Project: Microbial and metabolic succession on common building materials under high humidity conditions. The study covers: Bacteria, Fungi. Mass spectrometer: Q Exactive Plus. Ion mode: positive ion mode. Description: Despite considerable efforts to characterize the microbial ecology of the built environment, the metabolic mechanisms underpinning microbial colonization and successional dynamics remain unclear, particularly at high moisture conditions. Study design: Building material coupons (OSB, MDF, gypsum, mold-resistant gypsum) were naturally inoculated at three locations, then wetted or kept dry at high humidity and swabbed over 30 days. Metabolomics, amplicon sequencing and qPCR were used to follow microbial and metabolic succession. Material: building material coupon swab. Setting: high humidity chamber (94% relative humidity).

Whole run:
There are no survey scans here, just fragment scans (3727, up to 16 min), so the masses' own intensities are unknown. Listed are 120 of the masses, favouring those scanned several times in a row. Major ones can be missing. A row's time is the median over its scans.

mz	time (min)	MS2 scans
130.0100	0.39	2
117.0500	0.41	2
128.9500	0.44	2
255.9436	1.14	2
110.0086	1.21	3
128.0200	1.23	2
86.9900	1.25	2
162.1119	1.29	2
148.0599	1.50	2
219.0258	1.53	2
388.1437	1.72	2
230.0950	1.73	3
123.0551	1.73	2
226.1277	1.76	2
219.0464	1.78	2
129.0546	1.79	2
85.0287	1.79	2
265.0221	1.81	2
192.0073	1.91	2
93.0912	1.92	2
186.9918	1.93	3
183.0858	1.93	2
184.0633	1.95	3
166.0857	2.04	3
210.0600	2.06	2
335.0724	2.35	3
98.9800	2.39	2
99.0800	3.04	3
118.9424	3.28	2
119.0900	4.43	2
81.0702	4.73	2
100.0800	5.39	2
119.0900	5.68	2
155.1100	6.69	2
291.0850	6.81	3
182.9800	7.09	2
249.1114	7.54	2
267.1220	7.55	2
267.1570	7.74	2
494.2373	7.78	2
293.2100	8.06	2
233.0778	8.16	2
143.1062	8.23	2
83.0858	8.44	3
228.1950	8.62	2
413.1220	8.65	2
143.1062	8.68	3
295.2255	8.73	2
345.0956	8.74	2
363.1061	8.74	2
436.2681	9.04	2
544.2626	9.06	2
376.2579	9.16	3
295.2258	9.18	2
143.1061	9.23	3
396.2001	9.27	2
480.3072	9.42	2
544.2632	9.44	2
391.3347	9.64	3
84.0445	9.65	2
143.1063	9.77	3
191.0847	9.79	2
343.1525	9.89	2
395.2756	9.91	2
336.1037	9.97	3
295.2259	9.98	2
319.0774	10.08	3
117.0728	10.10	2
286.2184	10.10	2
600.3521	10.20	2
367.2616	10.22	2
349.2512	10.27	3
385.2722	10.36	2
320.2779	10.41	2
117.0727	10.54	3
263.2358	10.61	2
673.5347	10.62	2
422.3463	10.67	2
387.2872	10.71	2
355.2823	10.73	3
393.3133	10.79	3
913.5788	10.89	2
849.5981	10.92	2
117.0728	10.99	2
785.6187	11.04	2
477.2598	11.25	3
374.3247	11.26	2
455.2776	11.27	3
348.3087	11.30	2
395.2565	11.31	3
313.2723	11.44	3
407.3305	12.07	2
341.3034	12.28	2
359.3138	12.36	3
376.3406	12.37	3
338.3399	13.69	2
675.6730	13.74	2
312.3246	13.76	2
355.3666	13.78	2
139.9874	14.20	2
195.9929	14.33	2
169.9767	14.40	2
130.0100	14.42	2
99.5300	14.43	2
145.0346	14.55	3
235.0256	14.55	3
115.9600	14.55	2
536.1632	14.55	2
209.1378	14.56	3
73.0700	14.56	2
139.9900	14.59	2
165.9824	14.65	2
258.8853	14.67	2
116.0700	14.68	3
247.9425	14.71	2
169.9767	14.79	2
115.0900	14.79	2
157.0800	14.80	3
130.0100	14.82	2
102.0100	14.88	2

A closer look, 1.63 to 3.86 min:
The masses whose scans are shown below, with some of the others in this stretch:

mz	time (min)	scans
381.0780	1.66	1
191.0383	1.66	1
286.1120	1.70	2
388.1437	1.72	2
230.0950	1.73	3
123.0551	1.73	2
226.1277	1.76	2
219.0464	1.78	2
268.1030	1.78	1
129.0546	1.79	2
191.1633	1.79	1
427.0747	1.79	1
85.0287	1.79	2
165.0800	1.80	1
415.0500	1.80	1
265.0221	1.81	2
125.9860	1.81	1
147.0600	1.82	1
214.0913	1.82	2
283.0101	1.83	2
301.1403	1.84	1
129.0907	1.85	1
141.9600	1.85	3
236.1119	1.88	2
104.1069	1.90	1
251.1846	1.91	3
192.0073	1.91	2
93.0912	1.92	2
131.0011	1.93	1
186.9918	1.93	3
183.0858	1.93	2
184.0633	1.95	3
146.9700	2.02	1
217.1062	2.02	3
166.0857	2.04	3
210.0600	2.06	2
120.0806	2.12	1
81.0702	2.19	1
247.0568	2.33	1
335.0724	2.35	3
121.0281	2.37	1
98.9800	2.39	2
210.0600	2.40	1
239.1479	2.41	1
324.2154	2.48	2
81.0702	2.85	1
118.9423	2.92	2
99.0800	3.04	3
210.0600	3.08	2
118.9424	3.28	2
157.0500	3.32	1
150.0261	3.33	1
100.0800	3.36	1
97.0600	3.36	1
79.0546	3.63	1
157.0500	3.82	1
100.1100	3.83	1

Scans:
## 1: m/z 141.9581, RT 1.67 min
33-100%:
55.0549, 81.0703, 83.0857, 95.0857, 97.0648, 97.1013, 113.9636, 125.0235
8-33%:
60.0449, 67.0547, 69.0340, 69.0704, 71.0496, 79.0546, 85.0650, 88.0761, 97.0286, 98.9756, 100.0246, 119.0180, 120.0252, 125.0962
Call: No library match. No confident formula. Neutral losses: CO to 113.9636.

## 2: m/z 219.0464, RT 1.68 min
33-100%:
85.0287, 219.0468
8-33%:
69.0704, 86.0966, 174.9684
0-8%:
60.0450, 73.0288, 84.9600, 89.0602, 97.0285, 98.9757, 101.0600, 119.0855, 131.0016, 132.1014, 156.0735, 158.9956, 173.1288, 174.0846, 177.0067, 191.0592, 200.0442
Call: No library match. No confident formula. By mass alone: 89.0602 C4H9O2+, 73.0288 C3H5O2+.

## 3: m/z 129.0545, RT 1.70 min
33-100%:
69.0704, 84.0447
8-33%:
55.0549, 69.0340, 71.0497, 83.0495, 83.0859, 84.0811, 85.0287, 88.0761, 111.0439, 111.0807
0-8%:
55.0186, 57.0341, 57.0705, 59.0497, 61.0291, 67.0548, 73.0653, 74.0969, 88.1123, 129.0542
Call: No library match. No confident formula. Neutral losses: H2O to 111.0439, CH2O2 to 83.0495, C2H4O2 to 69.0340, C2H2O3 to 55.0549. By mass alone: 85.0287 C4H5O2+, 84.0447 C4H6NO+, 83.0495 C5H7O+, 73.0653 C4H9O+, 71.0497 C4H7O+, 69.0704 C5H9+, 69.0340 C4H5O+, 59.0497 C3H7O+, 57.0705 C4H9+, 57.0341 C3H5O+, 55.0549 C4H7+, 55.0186 C3H3O+.

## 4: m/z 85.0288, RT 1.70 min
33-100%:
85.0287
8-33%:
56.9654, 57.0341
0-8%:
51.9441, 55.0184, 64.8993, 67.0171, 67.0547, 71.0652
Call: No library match. No confident formula. Neutral losses: CO to 57.0341, CH2O to 55.0184. By mass alone: 57.0341 C3H5O+, 55.0184 C3H3O+.

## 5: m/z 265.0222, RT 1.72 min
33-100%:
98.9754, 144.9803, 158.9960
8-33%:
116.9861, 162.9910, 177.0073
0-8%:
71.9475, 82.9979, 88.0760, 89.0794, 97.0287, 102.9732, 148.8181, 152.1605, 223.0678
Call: Probably not a sample metabolite as such: calcium adduct ion, CaC7H13O8+. (p = 0.68)

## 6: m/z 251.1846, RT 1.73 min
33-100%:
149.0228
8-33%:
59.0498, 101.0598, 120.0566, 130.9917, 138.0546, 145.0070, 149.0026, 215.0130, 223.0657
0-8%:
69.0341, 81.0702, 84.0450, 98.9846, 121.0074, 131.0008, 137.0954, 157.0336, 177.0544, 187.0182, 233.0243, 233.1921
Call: Tentative composition C12H27O5+. The call may need more than this one scan. Much of the strong signal is not assigned to this ion.

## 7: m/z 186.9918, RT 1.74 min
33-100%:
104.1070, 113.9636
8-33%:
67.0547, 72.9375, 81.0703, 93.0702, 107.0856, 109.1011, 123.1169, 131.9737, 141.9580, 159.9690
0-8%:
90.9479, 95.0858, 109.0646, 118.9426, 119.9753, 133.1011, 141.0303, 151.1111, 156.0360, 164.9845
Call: Likely inorganic or metal-containing ion. (p = 0.80)

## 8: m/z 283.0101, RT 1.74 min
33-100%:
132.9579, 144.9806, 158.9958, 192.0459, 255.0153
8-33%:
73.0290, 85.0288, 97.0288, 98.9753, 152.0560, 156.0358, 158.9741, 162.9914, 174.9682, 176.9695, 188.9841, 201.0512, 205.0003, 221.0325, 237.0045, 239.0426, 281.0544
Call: Likely metal adduct ion. (p = 0.58)

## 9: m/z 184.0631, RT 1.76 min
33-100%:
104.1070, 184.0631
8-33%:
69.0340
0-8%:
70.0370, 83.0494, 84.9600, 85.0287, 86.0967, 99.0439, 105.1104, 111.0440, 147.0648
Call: Tentative composition C5H14NO4S+. (p = 0.83). Class: Organic sulfuric acids and derivatives.
Annotated peaks: 184.0631 C5H14NO4S+ (precursor); 104.1070 C5H14NO+; 85.0287 C4H5O2+; 83.0494 C5H7O+; 69.0340 C4H5O+

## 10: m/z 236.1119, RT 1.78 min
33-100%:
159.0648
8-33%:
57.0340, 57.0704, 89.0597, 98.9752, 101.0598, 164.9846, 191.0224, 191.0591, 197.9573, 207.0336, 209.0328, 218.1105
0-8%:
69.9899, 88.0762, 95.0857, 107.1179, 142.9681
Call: [M+NH4]+ of C9H14O6; a weak lead is triacetin, CC(=O)OCC(COC(C)=O)OC(C)=O or something close to it. (p = 0.55).
Annotated peaks: 159.0648 C7H11O4+; 101.0598 C5H9O2+; 95.0857 C7H11+; 89.0597 C4H9O2+; 57.0704 C4H9+; 57.0340 C3H5O+
Candidates for C9H14O6 [M+NH4]+, with the chance of each: triacetin, CC(=O)OCC(COC(C)=O)OC(C)=O 33%; none of these 67%

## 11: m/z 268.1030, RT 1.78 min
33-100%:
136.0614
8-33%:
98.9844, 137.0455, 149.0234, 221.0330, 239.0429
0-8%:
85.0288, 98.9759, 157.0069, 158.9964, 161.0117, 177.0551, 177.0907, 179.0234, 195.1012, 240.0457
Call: C10H14N5O4+; most likely C10H13N5O4 as [M+H]+. No structure assigned. (p = 0.90). Class: Purine nucleosides.
Annotated peaks: 137.0455 C5H5N4O+; 136.0614 C5H6N5+
Candidates for C10H13N5O4 [M+H]+, with the chance of each: Adenosine, Nc1ncnc2c1ncn2C1OC(CO)C(O)C1O 26%; 2-(6-aminopurin-9-yl)oxane-3,4,5-triol, Nc1ncnc2c1ncn2C1OCC(O)C(O)C1O 4%; none of these 70%

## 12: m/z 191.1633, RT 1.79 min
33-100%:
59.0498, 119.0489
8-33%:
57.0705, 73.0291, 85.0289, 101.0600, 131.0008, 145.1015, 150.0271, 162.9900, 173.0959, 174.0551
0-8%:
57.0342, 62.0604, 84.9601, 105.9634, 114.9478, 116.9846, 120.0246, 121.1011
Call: C10H23O3+; most likely C10H22O3 as [M+H]+. No structure assigned. (p = 0.82). Class: Organooxygen compounds.
Annotated peaks: 121.1011 C9H13+; 101.0600 C5H9O2+; 73.0291 C3H5O2+; 59.0498 C3H7O+; 57.0705 C4H9+; 57.0342 C3H5O+
Candidates for C10H22O3 [M+H]+, with the chance of each: 1-(1-butoxypropan-2-yloxy)propan-2-ol, CCCCOCC(C)OCC(C)O 20%; 2-(2-butoxypropoxy)propan-1-ol, CCCCOC(C)COC(C)CO 3%; none of these 77%

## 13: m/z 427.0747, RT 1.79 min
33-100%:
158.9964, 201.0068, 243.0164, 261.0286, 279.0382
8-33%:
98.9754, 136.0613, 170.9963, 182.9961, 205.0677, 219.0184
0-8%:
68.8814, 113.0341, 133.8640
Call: Likely metal adduct ion. (p = 0.58)

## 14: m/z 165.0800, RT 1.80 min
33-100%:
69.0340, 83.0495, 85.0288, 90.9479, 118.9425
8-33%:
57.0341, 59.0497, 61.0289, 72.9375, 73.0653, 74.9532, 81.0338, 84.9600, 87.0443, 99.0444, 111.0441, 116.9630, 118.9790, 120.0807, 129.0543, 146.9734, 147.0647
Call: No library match. No confident formula. By mass alone: 120.0807 C8H10N+, 111.0441 C6H7O2+, 99.0444 C5H7O2+, 73.0653 C4H9O+, 59.0497 C3H7O+, 57.0341 C3H5O+.

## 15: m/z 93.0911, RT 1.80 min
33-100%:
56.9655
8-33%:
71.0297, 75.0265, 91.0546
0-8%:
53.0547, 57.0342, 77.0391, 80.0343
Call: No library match. No confident formula.

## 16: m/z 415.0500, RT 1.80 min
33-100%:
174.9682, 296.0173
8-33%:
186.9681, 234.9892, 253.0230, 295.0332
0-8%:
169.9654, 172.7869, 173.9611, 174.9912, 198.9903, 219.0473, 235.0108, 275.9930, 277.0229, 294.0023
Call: Likely inorganic or metal-containing ion. A better scan would help confirm this. (p = 0.57)

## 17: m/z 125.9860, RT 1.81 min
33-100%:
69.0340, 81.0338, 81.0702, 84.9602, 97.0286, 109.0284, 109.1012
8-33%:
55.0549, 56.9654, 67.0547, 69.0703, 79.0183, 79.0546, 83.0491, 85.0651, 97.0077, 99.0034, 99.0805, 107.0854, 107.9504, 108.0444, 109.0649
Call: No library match. No confident formula. By mass alone: 79.0183 C5H3O+.

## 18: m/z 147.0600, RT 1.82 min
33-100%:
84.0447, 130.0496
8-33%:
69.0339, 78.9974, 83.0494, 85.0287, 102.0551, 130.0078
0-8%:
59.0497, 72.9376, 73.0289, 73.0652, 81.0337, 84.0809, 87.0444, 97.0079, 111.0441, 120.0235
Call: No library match. No confident formula. By mass alone: 84.0447 C4H6NO+, 83.0494 C5H7O+, 69.0339 C4H5O+.

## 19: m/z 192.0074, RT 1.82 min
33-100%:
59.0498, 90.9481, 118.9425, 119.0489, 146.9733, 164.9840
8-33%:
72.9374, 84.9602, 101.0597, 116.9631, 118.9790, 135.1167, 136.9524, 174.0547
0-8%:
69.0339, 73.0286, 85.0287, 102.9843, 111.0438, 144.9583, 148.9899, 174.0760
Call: Likely inorganic or metal-containing ion. (p = 0.80)

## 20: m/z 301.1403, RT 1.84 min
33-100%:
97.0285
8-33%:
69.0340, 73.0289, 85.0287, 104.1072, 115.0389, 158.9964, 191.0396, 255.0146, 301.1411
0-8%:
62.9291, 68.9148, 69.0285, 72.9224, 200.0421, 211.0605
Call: [M+Na]+ of C16H22O4; a weak lead is Dibutyl phthalate, CCCCOC(=O)c1ccccc1C(=O)OCCCC or something close to it. (p = 0.57). Class: Benzene and substituted derivatives. Another ion of the same compound would help confirm this.
Annotated peaks: 301.1411 C16H22NaO4+ (precursor); 115.0389 C5H7O3+; 97.0285 C5H5O2+; 85.0287 C4H5O2+; 73.0289 C3H5O2+; 69.0340 C4H5O+

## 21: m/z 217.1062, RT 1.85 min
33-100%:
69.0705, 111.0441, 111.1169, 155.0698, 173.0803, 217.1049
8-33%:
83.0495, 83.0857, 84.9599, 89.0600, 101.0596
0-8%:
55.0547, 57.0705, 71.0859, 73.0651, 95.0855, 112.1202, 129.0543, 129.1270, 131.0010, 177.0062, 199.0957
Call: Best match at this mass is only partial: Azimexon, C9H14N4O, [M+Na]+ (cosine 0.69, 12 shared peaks). Tentative formulas, best first: C10H17O5+, score 0.86. Top candidate: [M+H]+ of C10H16O5. Assuming C10H17O5+: fragment formulas: 173.0803 C8H13O4+, 155.0698 C8H11O3+, 129.0543 C6H9O3+, 111.1169 C8H15+, 111.0441 C6H7O2+, 101.0596 C5H9O2+, 89.0600 C4H9O2+, 83.0857 C6H11+, 83.0495 C5H7O+, 69.0705 C5H9+, 57.0705 C4H9+, 55.0547 C4H7+.

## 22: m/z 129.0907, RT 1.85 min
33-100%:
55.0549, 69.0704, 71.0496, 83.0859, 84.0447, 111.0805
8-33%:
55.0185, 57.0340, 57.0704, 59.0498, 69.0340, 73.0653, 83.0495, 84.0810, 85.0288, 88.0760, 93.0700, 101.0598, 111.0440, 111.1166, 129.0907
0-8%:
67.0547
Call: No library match. No confident formula. Neutral losses: H2O to 111.0805, CH2O2 to 83.0859, C2H6O to 83.0495, C2H4O2 to 69.0704. By mass alone: 111.0805 C7H11O+, 101.0598 C5H9O2+, 88.0760 C4H10NO+, 85.0288 C4H5O2+, 84.0810 C5H10N+, 84.0447 C4H6NO+, 83.0859 C6H11+, 83.0495 C5H7O+, 73.0653 C4H9O+, 71.0496 C4H7O+, 69.0704 C5H9+, 69.0340 C4H5O+, 67.0547 C5H7+, 59.0498 C3H7O+, 57.0704 C4H9+, 57.0340 C3H5O+, 55.0549 C4H7+, 55.0185 C3H3O+.

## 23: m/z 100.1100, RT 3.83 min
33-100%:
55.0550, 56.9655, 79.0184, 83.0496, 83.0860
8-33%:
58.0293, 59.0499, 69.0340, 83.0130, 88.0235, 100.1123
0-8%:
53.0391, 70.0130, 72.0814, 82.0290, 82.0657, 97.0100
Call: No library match. No confident formula.

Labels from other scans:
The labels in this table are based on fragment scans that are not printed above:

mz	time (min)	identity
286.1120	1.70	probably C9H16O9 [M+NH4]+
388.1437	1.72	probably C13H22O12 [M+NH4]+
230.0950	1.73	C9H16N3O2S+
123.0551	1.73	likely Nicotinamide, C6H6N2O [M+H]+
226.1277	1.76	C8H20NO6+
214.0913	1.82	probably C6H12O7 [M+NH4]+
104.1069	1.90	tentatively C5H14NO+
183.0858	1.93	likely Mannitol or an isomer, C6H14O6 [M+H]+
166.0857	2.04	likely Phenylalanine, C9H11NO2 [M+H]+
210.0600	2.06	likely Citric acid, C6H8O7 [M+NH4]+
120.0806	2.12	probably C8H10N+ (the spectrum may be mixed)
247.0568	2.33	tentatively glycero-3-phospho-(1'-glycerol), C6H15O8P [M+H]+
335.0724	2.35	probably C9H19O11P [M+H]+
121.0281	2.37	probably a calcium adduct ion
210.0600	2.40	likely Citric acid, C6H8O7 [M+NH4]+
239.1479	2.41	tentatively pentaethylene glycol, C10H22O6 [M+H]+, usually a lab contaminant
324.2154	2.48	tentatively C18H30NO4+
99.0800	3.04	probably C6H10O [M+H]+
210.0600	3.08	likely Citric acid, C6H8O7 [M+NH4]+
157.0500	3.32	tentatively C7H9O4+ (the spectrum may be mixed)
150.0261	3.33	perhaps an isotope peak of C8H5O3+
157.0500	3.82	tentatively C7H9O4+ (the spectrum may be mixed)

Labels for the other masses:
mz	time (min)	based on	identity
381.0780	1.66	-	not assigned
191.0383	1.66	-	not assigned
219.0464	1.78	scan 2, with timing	probably [M+Na]+ of the molecule that gives 214.0913 (C6H12O7)
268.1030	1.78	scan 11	probably C10H13N5O4 [M+H]+
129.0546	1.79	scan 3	not assigned
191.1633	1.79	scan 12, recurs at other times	probably C10H22O3 [M+H]+ (perhaps background, or a peak's tail)
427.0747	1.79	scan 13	probably a metal adduct ion
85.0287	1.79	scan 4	not assigned
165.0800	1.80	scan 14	not assigned
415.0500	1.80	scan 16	probably an inorganic or metal-containing ion
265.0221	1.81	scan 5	probably a calcium adduct ion
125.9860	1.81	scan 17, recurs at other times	not assigned (perhaps background, or a peak's tail)
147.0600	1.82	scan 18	not assigned
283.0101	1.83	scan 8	probably a metal adduct ion
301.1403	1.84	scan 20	tentatively Dibutyl phthalate or an isomer, C16H22O4 [M+Na]+, usually a lab contaminant
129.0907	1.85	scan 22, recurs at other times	not assigned (perhaps background, or a peak's tail)
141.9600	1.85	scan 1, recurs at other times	not assigned (perhaps background, or a peak's tail)
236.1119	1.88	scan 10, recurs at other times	tentatively triacetin or an isomer, C9H14O6 [M+NH4]+ (perhaps background, or a peak's tail)
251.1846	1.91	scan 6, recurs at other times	tentatively C12H27O5+ (the spectrum may be mixed) (perhaps background, or a peak's tail)
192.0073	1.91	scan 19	probably an inorganic or metal-containing ion
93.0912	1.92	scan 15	not assigned
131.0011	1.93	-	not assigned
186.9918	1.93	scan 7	probably an inorganic or metal-containing ion
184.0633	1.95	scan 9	tentatively C5H14NO4S+
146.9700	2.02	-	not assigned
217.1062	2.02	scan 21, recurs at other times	not assigned (perhaps background, or a peak's tail)
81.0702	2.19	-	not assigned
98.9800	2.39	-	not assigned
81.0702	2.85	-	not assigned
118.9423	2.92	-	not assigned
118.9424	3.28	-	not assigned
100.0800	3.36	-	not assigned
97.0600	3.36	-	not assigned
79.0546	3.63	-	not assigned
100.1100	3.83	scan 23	not assigned

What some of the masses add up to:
- At 1.82 min, 2 masses probably come from one molecule, C6H12O7: 214.0913 [M+NH4]+ and 219.0464 [M+Na]+.